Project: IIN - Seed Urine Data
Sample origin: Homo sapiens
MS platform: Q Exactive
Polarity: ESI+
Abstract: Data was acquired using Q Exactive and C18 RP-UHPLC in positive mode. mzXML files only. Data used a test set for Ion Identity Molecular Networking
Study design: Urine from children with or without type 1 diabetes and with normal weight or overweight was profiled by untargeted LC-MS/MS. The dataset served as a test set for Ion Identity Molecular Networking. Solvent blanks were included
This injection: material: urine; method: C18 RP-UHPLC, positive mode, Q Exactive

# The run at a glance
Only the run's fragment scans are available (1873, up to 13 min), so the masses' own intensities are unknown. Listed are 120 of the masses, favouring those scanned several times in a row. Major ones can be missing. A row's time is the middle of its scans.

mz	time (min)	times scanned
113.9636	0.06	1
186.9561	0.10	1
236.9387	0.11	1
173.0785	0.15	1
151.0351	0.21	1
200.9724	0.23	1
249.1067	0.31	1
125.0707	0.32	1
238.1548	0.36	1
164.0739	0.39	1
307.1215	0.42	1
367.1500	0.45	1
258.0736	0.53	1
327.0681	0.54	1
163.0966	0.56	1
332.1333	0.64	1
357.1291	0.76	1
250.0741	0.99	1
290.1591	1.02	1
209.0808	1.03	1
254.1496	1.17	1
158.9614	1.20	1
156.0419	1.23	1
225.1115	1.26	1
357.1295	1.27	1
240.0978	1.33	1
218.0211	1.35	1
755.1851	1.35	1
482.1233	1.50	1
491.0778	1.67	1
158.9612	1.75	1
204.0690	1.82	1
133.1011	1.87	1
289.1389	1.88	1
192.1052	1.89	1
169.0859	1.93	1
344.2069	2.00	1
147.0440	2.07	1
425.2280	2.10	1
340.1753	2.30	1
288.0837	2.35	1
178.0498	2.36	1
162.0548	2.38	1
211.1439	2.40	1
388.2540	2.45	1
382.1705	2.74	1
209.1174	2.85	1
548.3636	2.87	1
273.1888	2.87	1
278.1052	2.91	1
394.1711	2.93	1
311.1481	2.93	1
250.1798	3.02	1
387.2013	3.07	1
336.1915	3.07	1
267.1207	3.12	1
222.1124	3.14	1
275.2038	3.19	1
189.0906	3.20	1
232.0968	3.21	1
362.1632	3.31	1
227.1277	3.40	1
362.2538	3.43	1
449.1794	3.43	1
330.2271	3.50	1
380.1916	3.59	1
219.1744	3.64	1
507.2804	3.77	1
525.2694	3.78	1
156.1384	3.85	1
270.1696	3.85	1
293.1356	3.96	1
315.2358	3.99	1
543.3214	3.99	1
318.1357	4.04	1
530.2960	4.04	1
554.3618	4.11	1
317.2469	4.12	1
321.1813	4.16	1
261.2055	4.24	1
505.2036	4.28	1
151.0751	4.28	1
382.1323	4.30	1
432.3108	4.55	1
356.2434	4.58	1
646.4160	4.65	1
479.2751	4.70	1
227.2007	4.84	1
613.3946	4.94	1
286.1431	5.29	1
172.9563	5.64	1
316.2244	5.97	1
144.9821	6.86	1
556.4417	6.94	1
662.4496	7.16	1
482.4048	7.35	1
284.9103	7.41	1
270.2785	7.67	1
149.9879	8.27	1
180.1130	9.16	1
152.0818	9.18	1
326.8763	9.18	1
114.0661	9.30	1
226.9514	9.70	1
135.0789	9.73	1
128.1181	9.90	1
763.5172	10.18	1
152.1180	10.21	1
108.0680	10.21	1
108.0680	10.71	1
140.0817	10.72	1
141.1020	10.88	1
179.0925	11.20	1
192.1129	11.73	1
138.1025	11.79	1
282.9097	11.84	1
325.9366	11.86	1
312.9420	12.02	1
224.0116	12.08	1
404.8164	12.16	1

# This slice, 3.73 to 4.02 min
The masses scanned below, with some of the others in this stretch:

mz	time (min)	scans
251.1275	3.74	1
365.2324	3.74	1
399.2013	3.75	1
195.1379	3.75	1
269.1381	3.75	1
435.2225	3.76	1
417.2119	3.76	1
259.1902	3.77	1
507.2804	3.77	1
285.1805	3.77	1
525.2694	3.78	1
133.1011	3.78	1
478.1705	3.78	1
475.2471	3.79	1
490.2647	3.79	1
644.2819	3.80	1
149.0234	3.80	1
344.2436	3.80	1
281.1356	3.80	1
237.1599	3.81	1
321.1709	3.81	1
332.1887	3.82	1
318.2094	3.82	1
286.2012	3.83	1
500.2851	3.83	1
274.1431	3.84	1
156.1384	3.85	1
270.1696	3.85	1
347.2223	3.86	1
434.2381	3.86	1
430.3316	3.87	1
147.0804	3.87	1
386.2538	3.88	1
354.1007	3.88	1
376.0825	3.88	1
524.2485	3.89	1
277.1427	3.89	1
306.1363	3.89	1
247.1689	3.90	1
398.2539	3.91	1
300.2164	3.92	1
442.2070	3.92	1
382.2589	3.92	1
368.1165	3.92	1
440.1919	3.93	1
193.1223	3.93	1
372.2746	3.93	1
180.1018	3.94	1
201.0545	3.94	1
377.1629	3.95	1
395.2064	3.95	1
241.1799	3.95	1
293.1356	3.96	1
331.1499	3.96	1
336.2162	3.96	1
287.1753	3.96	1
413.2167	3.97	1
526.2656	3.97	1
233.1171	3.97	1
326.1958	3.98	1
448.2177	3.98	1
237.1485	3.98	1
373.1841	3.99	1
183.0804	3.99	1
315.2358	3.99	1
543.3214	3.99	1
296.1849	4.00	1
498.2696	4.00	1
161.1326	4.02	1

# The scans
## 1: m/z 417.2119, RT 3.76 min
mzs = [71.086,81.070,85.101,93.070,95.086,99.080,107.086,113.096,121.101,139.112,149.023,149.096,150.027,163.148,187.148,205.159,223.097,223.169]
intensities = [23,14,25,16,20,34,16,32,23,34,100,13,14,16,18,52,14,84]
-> Likely formula C20H32O9 ([M+H]+, ion C20H33O9+). Estimated probability 0.78.
Peak assignments:
223.169 = C14H23O2+
223.097 = C12H15O4+
205.159 = C14H21O+
187.148 = C14H19+
163.148 = C12H19+
149.096 = C10H13O+
149.023 = C8H5O3+
139.112 = C9H15O+
121.101 = C9H13+
113.096 = C7H13O+
107.086 = C8H11+
99.080 = C6H11O+
95.086 = C7H11+
93.070 = C7H9+
85.101 = C6H13+
81.070 = C6H9+
71.086 = C5H11+

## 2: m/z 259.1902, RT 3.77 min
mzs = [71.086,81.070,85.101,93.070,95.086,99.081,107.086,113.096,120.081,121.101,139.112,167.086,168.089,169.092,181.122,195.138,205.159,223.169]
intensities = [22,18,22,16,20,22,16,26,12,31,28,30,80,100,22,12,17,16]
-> Mass differences fit 2 H2O to 223.169, 3 H2O to 205.159. Fragments with one fitting formula: 139.112 C9H15O+, 120.081 C8H10N+, 113.096 C7H13O+, 99.081 C6H11O+, 95.086 C7H11+, 85.101 C6H13+, 81.070 C6H9+, 71.086 C5H11+.

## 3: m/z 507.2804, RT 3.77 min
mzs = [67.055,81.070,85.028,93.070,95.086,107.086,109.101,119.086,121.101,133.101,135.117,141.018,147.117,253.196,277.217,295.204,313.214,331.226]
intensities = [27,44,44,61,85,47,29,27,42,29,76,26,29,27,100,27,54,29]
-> Likely formula C24H42O11 ([M+H]+, ion C24H43O11+). Estimated probability 0.78.
Peak assignments:
331.226 = C21H31O3+
277.217 = C18H29O2+
253.196 = C19H25+
147.117 = C11H15+
141.018 = C6H5O4+
135.117 = C10H15+
133.101 = C10H13+
121.101 = C9H13+
119.086 = C9H11+
109.101 = C8H13+
107.086 = C8H11+
95.086 = C7H11+
93.070 = C7H9+
85.028 = C4H5O2+
81.070 = C6H9+
67.055 = C5H7+

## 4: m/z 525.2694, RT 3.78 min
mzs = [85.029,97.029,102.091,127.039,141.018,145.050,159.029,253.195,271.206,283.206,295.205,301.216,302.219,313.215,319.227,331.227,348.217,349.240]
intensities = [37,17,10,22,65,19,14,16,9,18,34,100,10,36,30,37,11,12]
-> Ion formula probably C27H41O10+. Estimated probability 0.78.
Peak assignments:
331.227 = C21H31O3+
319.227 = C20H31O3+
313.215 = C21H29O2+
301.216 = C20H29O2+
295.205 = C21H27O+
283.206 = C20H27O+
271.206 = C19H27O+
253.195 = C19H25+
159.029 = C6H7O5+
145.050 = C6H9O4+
141.018 = C6H5O4+
127.039 = C6H7O3+
97.029 = C5H5O2+
85.029 = C4H5O2+

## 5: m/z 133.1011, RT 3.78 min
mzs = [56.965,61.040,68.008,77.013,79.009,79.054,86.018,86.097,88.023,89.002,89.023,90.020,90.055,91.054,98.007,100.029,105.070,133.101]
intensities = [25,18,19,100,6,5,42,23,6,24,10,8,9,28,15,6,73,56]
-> Mass differences fit C2H4 to 105.070, C3H6 to 91.054. Fragments with one fitting formula: 105.070 C8H9+, 91.054 C7H7+, 79.054 C6H7+. Often a marker: 91.054 (benzyl or tropylium); isomers are possible.

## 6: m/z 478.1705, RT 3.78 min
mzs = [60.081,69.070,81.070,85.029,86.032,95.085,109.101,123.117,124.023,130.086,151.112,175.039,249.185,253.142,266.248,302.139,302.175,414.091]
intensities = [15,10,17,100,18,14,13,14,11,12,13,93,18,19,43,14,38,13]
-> Mass differences fit C6H8O6 to 302.139. Fragments with one fitting formula: 151.112 C10H15O+, 130.086 C6H12NO2+, 123.117 C9H15+, 109.101 C8H13+, 95.085 C7H11+, 85.029 C4H5O2+, 81.070 C6H9+, 69.070 C5H9+, 60.081 C3H10N+. Often a marker: 85.029 (the acylcarnitine marker); isomers are possible.

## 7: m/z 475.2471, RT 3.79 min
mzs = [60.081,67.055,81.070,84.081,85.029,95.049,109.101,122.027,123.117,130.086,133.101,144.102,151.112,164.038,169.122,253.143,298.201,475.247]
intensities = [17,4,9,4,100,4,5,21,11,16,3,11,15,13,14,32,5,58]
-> Likely formula C22H38N2O7S ([M+H]+, ion C22H39N2O7S+). Estimated probability 0.79.
Structure candidates for C22H38N2O7S [M+H]+, most likely first:
15% CCCCCC=CC(CC(=O)OC(CC(=O)[O-])C[N+](C)(C)C)SCC(NC(C)=O)C(=O)O (in silico)
85% not listed
Peak assignments:
475.247 = C22H39N2O7S+ precursor
298.201 = C16H28NO4+
253.143 = C14H21O4+
169.122 = C10H17O2+
164.038 = C5H10NO3S+
151.112 = C10H15O+
144.102 = C7H14NO2+
130.086 = C6H12NO2+
123.117 = C9H15+
122.027 = C3H8NO2S+
109.101 = C8H13+
95.049 = C6H7O+
85.029 = C4H5O2+
81.070 = C6H9+
67.055 = C5H7+
60.081 = C3H10N+

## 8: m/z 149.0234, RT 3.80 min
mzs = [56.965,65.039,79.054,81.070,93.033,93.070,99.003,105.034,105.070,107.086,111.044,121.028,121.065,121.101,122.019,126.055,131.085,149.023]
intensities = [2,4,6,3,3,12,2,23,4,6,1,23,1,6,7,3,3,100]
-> Composition C8H5O3+; not identified further. Possibly formed in the source.

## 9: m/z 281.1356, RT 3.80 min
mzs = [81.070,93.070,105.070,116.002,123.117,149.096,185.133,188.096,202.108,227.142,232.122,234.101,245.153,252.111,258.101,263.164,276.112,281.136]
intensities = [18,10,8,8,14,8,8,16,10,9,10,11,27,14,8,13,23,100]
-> Fragments with one fitting formula: 123.117 C9H15+, 105.070 C8H9+, 93.070 C7H9+, 81.070 C6H9+.

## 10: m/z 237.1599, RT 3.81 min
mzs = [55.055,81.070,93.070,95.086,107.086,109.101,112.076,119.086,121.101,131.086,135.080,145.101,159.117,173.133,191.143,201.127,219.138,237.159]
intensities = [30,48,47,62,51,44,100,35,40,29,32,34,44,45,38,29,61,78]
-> Fragments with one fitting formula: 173.133 C13H17+, 159.117 C12H15+, 145.101 C11H13+, 135.080 C9H11O+, 131.086 C10H11+, 121.101 C9H13+, 119.086 C9H11+, 112.076 C6H10NO+, 109.101 C8H13+, 107.086 C8H11+, 95.086 C7H11+, 93.070 C7H9+, 81.070 C6H9+, 55.055 C4H7+.

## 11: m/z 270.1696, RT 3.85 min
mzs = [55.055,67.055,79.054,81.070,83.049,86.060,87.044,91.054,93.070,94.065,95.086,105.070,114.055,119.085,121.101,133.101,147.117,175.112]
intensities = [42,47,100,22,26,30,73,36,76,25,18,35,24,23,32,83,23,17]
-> Ion formula probably C14H24NO4+. Estimated probability 0.63.
Peak assignments:
175.112 = C12H15O+
147.117 = C11H15+
133.101 = C10H13+
121.101 = C9H13+
119.085 = C9H11+
105.070 = C8H9+
95.086 = C7H11+
93.070 = C7H9+
91.054 = C7H7+
87.044 = C4H7O2+
83.049 = C5H7O+
81.070 = C6H9+
79.054 = C6H7+
67.055 = C5H7+
55.055 = C4H7+

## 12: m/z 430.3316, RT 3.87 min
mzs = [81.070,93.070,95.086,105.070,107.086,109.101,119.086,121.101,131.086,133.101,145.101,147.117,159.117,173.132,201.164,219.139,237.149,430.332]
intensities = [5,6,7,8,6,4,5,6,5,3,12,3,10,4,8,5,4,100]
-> Composition C27H44NO3+; not identified further. Estimated probability 1.00.
Peak assignments:
430.332 = C27H44NO3+ precursor
237.149 = C14H21O3+
219.139 = C14H19O2+
201.164 = C15H21+
173.132 = C13H17+
159.117 = C12H15+
147.117 = C11H15+
145.101 = C11H13+
133.101 = C10H13+
131.086 = C10H11+
121.101 = C9H13+
119.086 = C9H11+
109.101 = C8H13+
107.086 = C8H11+
105.070 = C8H9+
95.086 = C7H11+
93.070 = C7H9+
81.070 = C6H9+

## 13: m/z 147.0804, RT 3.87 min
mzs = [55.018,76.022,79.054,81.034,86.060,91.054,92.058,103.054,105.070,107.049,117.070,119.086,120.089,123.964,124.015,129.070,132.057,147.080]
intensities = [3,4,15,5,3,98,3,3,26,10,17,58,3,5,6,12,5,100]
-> Composition C10H11O+; not identified further. Estimated probability 1.00.
Peak assignments:
147.080 = C10H11O+ precursor
129.070 = C10H9+
119.086 = C9H11+
117.070 = C9H9+
107.049 = C7H7O+
105.070 = C8H9+
91.054 = C7H7+
81.034 = C5H5O+
79.054 = C6H7+

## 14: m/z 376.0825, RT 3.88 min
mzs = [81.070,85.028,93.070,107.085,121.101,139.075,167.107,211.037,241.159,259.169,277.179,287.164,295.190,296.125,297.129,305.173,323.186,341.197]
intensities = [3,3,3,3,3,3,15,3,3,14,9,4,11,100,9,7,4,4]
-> Likely formula C16H19NO6S ([M+Na]+, ion C16H19NNaO6S+). This ion alone may not settle the call. Estimated probability 0.92.
Peak assignments:
296.125 = C16H19NNaO3+
167.107 = C10H15O2+

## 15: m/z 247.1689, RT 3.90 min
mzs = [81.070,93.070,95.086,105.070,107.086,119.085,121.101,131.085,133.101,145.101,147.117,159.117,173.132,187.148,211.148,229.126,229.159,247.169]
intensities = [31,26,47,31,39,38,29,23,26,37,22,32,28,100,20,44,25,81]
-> Composition C16H23O2+; not identified further. Estimated probability 1.00.
Peak assignments:
247.169 = C16H23O2+ precursor
229.159 = C16H21O+
211.148 = C16H19+
187.148 = C14H19+
173.132 = C13H17+
159.117 = C12H15+
147.117 = C11H15+
145.101 = C11H13+
133.101 = C10H13+
131.085 = C10H11+
121.101 = C9H13+
119.085 = C9H11+
107.086 = C8H11+
105.070 = C8H9+
95.086 = C7H11+
93.070 = C7H9+
81.070 = C6H9+

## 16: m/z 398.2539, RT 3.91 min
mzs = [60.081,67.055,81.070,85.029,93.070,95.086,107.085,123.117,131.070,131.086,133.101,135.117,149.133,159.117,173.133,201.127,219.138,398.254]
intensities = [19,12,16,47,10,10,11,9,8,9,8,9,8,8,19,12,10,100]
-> Lipid: CAR 14:3;O2 (C21H35NO6, [M+H]+). The places of the oxygens and of any double bond are not determined.
Peak assignments:
398.254 = C21H36NO6+ precursor
219.138 = C14H19O2+
201.127 = C14H17O+
173.133 = C13H17+
159.117 = C12H15+
149.133 = C11H17+
135.117 = C10H15+
133.101 = C10H13+
131.086 = C10H11+
131.070 = C6H11O3+
123.117 = C9H15+
107.085 = C8H11+
95.086 = C7H11+
93.070 = C7H9+
85.029 = C4H5O2+
81.070 = C6H9+
67.055 = C5H7+
60.081 = C3H10N+

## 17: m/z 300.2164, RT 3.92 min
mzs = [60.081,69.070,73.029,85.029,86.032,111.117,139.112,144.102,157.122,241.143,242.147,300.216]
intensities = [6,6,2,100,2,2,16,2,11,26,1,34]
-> acylcarnitine; CAR 9:1; C16H29NO4; [M+H]+. The chain is known only by its carbons and double bonds.
Peak assignments:
300.216 = C16H30NO4+ precursor
241.143 = C13H21O4+
157.122 = C9H17O2+
139.112 = C9H15O+
85.029 = C4H5O2+
69.070 = C5H9+
60.081 = C3H10N+

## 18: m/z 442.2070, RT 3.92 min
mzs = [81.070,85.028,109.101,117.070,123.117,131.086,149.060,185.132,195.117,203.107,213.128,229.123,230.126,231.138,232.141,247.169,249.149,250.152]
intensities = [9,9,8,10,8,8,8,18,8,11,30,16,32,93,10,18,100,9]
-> Likely formula C21H28O9 ([M+NH4]+, ion C21H32NO9+). Estimated probability 0.96.
Peak assignments:
249.149 = C15H21O3+
247.169 = C16H23O2+
231.138 = C15H19O2+
229.123 = C15H17O2+
213.128 = C15H17O+
203.107 = C13H15O2+
195.117 = C15H15+
185.132 = C14H17+
149.060 = C9H9O2+
131.086 = C10H11+
123.117 = C9H15+
117.070 = C9H9+
109.101 = C8H13+
85.028 = C4H5O2+
81.070 = C6H9+

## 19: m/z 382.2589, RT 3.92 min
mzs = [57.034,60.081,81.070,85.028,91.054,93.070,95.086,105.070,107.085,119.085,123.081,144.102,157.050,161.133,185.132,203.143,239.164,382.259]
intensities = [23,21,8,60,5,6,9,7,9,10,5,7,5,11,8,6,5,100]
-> Fragments are those of a acylcarnitine. Mass fits CAR 14:3;O, C21H35NO5, as [M+H]+. Only the carbons, unsaturation and extra oxygens of the chain are known.
Peak assignments:
382.259 = C21H36NO5+ precursor
239.164 = C14H23O3+
203.143 = C14H19O+
185.132 = C14H17+
161.133 = C12H17+
157.050 = C7H9O4+
144.102 = C7H14NO2+
123.081 = C8H11O+
119.085 = C9H11+
107.085 = C8H11+
105.070 = C8H9+
95.086 = C7H11+
93.070 = C7H9+
91.054 = C7H7+
85.028 = C4H5O2+
81.070 = C6H9+
60.081 = C3H10N+
57.034 = C3H5O+

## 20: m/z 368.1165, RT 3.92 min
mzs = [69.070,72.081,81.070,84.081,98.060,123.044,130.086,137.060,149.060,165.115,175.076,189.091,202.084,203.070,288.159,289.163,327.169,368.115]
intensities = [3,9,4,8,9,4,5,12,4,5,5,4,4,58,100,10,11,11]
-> Likely formula C17H21NO6S ([M+H]+, ion C17H22NO6S+). Estimated probability 0.95.
Structure candidates for C17H21NO6S [M+H]+, most likely first:
21% COc1cc(C=CC=CC(=O)N2CCCCC2)ccc1OS(=O)(=O)O (in silico)
79% not listed
Peak assignments:
368.115 = C17H22NO6S+ precursor
288.159 = C17H22NO3+
203.070 = C12H11O3+
175.076 = C11H11O2+
137.060 = C8H9O2+
130.086 = C6H12NO2+
123.044 = C7H7O2+
98.060 = C5H8NO+
84.081 = C5H10N+
72.081 = C4H10N+

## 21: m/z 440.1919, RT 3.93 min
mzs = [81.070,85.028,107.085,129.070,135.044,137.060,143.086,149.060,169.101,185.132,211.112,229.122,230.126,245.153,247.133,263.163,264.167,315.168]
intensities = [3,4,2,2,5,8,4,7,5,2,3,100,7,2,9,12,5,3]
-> Likely formula C21H26O9 ([M+NH4]+, ion C21H30NO9+). Estimated probability 0.99.
Peak assignments:
247.133 = C15H19O3+
229.122 = C15H17O2+
169.101 = C13H13+
149.060 = C9H9O2+
137.060 = C8H9O2+
135.044 = C8H7O2+

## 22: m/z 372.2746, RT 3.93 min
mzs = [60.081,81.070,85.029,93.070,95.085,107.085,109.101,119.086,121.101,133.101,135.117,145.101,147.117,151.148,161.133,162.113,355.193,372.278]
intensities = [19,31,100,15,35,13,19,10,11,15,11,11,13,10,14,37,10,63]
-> [M+H]+ of CAR 13:1;O, C20H37NO5 (rule-based lipid annotation). Only the carbons, unsaturation and extra oxygens of the chain are known.
Peak assignments:
372.278 = C20H38NO5+ precursor
162.113 = C7H16NO3+
161.133 = C12H17+
151.148 = C11H19+
147.117 = C11H15+
145.101 = C11H13+
135.117 = C10H15+
133.101 = C10H13+
121.101 = C9H13+
119.086 = C9H11+
109.101 = C8H13+
107.085 = C8H11+
95.085 = C7H11+
93.070 = C7H9+
85.029 = C4H5O2+
81.070 = C6H9+
60.081 = C3H10N+

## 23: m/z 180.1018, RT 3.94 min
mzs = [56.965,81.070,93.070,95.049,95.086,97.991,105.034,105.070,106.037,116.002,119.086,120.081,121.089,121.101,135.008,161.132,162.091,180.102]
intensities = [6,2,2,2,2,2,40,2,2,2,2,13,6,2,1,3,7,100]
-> Composition C10H14NO2+; not identified further. Possibly formed in the source. Estimated probability 1.00.
Peak assignments:
180.102 = C10H14NO2+ precursor
162.091 = C10H12NO+
121.101 = C9H13+
121.089 = C8H11N+•
120.081 = C8H10N+
119.086 = C9H11+
105.034 = C7H5O+
95.086 = C7H11+
93.070 = C7H9+
81.070 = C6H9+

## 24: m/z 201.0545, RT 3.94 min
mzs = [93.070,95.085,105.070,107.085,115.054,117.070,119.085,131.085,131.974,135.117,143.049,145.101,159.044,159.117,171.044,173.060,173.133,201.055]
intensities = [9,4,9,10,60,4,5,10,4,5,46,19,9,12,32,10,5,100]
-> Composition C12H9O3+; not identified further. Estimated probability 1.00.
Peak assignments:
201.055 = C12H9O3+ precursor
173.060 = C11H9O2+
171.044 = C11H7O2+
159.044 = C10H7O2+
143.049 = C10H7O+
117.070 = C9H9+
115.054 = C9H7+

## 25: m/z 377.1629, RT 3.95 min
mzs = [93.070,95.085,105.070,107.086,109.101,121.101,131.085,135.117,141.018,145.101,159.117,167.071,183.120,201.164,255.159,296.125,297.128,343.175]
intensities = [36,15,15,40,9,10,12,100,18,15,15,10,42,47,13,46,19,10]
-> Mass differences fit H2S to 343.175. Formula candidates: C17H29O7S+ 0.80. Assuming C17H29O7S+: assigned product ions: 343.175 C17H27O7+, 255.159 C14H23O4+, 201.164 C15H21+, 183.120 C11H19S+, 167.071 C9H11O3+, 159.117 C12H15+, 145.101 C11H13+, 141.018 C6H5O4+, 135.117 C10H15+, 131.085 C10H11+, 121.101 C9H13+, 109.101 C8H13+, 107.086 C8H11+, 105.070 C8H9+, 95.085 C7H11+, 93.070 C7H9+.

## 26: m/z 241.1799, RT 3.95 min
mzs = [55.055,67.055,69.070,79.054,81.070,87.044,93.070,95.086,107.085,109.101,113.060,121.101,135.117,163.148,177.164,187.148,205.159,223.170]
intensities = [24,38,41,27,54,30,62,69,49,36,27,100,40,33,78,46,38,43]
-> Composition C14H25O3+; not identified further. Estimated probability 0.99.
Peak assignments:
223.170 = C14H23O2+
205.159 = C14H21O+
187.148 = C14H19+
177.164 = C13H21+
163.148 = C12H19+
135.117 = C10H15+
121.101 = C9H13+
113.060 = C6H9O2+
109.101 = C8H13+
107.085 = C8H11+
95.086 = C7H11+
93.070 = C7H9+
87.044 = C4H7O2+
81.070 = C6H9+
79.054 = C6H7+
69.070 = C5H9+
67.055 = C5H7+
55.055 = C4H7+

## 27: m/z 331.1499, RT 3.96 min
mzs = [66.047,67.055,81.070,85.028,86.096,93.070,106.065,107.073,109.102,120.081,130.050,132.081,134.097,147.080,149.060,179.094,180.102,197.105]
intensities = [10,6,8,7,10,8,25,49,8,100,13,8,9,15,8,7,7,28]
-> Formula candidates: C14H23N2O7+ 0.65. If right, neutral C14H22N2O7, [M+H]+. Assuming C14H23N2O7+: assigned ions: 180.102 C10H14NO2+, 149.060 C9H9O2+, 147.080 C10H11O+, 134.097 C9H12N+, 132.081 C9H10N+, 130.050 C5H8NO3+, 120.081 C8H10N+, 109.102 C8H13+, 106.065 C7H8N+, 93.070 C7H9+, 86.096 C5H12N+, 85.028 C4H5O2+, 81.070 C6H9+, 67.055 C5H7+.

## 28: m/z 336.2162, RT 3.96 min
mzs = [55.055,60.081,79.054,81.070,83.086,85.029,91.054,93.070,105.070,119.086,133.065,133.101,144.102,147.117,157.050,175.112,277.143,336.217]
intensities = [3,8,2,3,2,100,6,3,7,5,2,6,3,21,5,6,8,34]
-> Composition C19H30NO4+; not identified further. Estimated probability 1.00. Class: Fatty Acyls.
Peak assignments:
336.217 = C19H30NO4+ precursor
277.143 = C16H21O4+
175.112 = C12H15O+
157.050 = C7H9O4+
147.117 = C11H15+
133.101 = C10H13+
119.086 = C9H11+
105.070 = C8H9+
91.054 = C7H7+
85.029 = C4H5O2+
60.081 = C3H10N+

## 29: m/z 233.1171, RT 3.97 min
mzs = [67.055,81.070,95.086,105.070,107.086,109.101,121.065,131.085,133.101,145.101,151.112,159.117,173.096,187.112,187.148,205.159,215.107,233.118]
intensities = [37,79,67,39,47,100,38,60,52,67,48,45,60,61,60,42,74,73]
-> Composition C14H17O3+; not identified further. Estimated probability 1.00.
Peak assignments:
233.118 = C14H17O3+ precursor
215.107 = C14H15O2+
187.112 = C13H15O+
173.096 = C12H13O+
159.117 = C12H15+
151.112 = C10H15O+
145.101 = C11H13+
133.101 = C10H13+
131.085 = C10H11+
121.065 = C8H9O+
109.101 = C8H13+
107.086 = C8H11+
105.070 = C8H9+
95.086 = C7H11+
81.070 = C6H9+
67.055 = C5H7+

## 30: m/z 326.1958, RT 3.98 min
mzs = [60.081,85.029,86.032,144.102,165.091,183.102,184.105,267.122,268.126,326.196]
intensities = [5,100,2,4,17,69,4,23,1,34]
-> acylcarnitine; CAR 10:3;O; C17H27NO5; [M+H]+. Only the carbons, unsaturation and extra oxygens of the chain are known.
Peak assignments:
326.196 = C17H28NO5+ precursor
267.122 = C14H19O5+
183.102 = C10H15O3+
165.091 = C10H13O2+
85.029 = C4H5O2+
60.081 = C3H10N+

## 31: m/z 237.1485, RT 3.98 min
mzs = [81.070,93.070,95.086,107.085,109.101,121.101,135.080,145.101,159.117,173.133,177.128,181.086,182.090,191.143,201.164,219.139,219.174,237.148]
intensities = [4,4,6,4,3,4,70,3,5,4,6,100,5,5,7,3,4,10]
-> Composition C14H21O3+; not identified further. Estimated probability 1.00.
Peak assignments:
237.148 = C14H21O3+ precursor
191.143 = C13H19O+
181.086 = C10H13O3+
177.128 = C12H17O+
159.117 = C12H15+
135.080 = C9H11O+
107.085 = C8H11+
95.086 = C7H11+
81.070 = C6H9+

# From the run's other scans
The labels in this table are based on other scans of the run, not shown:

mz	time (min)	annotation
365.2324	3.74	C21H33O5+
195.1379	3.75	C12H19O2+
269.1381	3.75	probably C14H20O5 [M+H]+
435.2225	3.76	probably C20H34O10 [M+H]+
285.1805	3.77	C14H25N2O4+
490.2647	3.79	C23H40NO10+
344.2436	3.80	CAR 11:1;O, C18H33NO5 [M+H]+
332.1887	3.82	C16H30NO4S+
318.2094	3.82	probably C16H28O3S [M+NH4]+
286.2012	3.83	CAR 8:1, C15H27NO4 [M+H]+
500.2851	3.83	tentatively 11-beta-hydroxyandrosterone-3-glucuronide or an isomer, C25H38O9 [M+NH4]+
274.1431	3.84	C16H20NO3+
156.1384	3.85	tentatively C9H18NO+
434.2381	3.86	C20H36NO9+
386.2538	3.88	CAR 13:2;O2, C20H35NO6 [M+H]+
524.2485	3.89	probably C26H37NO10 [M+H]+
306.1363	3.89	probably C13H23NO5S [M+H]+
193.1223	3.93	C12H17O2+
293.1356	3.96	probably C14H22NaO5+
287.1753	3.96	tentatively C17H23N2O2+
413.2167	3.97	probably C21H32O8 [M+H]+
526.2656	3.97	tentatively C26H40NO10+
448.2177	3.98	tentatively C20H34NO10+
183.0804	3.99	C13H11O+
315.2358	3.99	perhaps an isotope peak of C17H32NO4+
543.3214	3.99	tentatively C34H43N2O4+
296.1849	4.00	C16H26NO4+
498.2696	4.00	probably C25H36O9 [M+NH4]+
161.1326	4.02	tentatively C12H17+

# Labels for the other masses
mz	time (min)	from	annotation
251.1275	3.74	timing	probably [M+H-H2O]+ of the molecule that gives 269.1381 (C14H20O5)
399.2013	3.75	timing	probably [M+H-2H2O]+ of the molecule that gives 435.2225 (C20H34O10)
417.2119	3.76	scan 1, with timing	probably [M+H-H2O]+ of the molecule that gives 435.2225 (C20H34O10)
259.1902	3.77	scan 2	unassigned
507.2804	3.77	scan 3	probably C24H42O11 [M+H]+
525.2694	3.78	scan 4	tentatively C27H41O10+
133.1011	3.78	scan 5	unassigned
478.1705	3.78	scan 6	unassigned
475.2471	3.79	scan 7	probably C22H38N2O7S [M+H]+
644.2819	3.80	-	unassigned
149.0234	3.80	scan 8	probably C8H5O3+
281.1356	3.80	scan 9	unassigned
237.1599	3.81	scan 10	unassigned
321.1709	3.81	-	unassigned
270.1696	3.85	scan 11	tentatively C14H24NO4+
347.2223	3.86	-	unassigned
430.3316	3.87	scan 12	C27H44NO3+
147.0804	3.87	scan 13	C10H11O+
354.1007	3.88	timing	probably [M+H]+ of the molecule that gives 376.0825 (C16H19NO6S)
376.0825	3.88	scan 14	probably C16H19NO6S [M+Na]+
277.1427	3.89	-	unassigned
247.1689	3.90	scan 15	C16H23O2+
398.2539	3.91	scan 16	CAR 14:3;O2, C21H35NO6 [M+H]+
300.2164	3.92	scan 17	CAR 9:1, C16H29NO4 [M+H]+
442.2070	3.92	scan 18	probably C21H28O9 [M+NH4]+
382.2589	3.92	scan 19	CAR 14:3;O, C21H35NO5 [M+H]+
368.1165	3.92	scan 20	probably C17H21NO6S [M+H]+
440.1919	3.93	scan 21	probably C21H26O9 [M+NH4]+
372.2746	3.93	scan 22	CAR 13:1;O, C20H37NO5 [M+H]+
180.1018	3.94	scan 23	C10H14NO2+
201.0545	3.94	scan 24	C12H9O3+
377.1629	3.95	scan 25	unassigned
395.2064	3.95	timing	probably [M+H-H2O]+ of the molecule that gives 413.2167 (C21H32O8)
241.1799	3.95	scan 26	C14H25O3+
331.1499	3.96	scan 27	unassigned
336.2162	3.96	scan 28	C19H30NO4+
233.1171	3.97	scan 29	C14H17O3+
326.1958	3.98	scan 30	CAR 10:3;O, C17H27NO5 [M+H]+
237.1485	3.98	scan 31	C14H21O3+
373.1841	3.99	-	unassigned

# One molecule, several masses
- At 3.75 min, 2 masses probably come from one molecule, C14H20O5: 269.1381 [M+H]+ and 251.1275 [M+H-H2O]+.
- At 3.76 min, 3 masses probably come from one molecule, C20H34O10: 435.2225 [M+H]+, 417.2119 [M+H-H2O]+ and 399.2013 [M+H-2H2O]+.
- At 3.88 min, 2 masses probably come from one molecule, C16H19NO6S: 376.0825 [M+Na]+ and 354.1007 [M+H]+.
- At 3.97 min, 2 masses probably come from one molecule, C21H32O8: 413.2167 [M+H]+ and 395.2064 [M+H-H2O]+.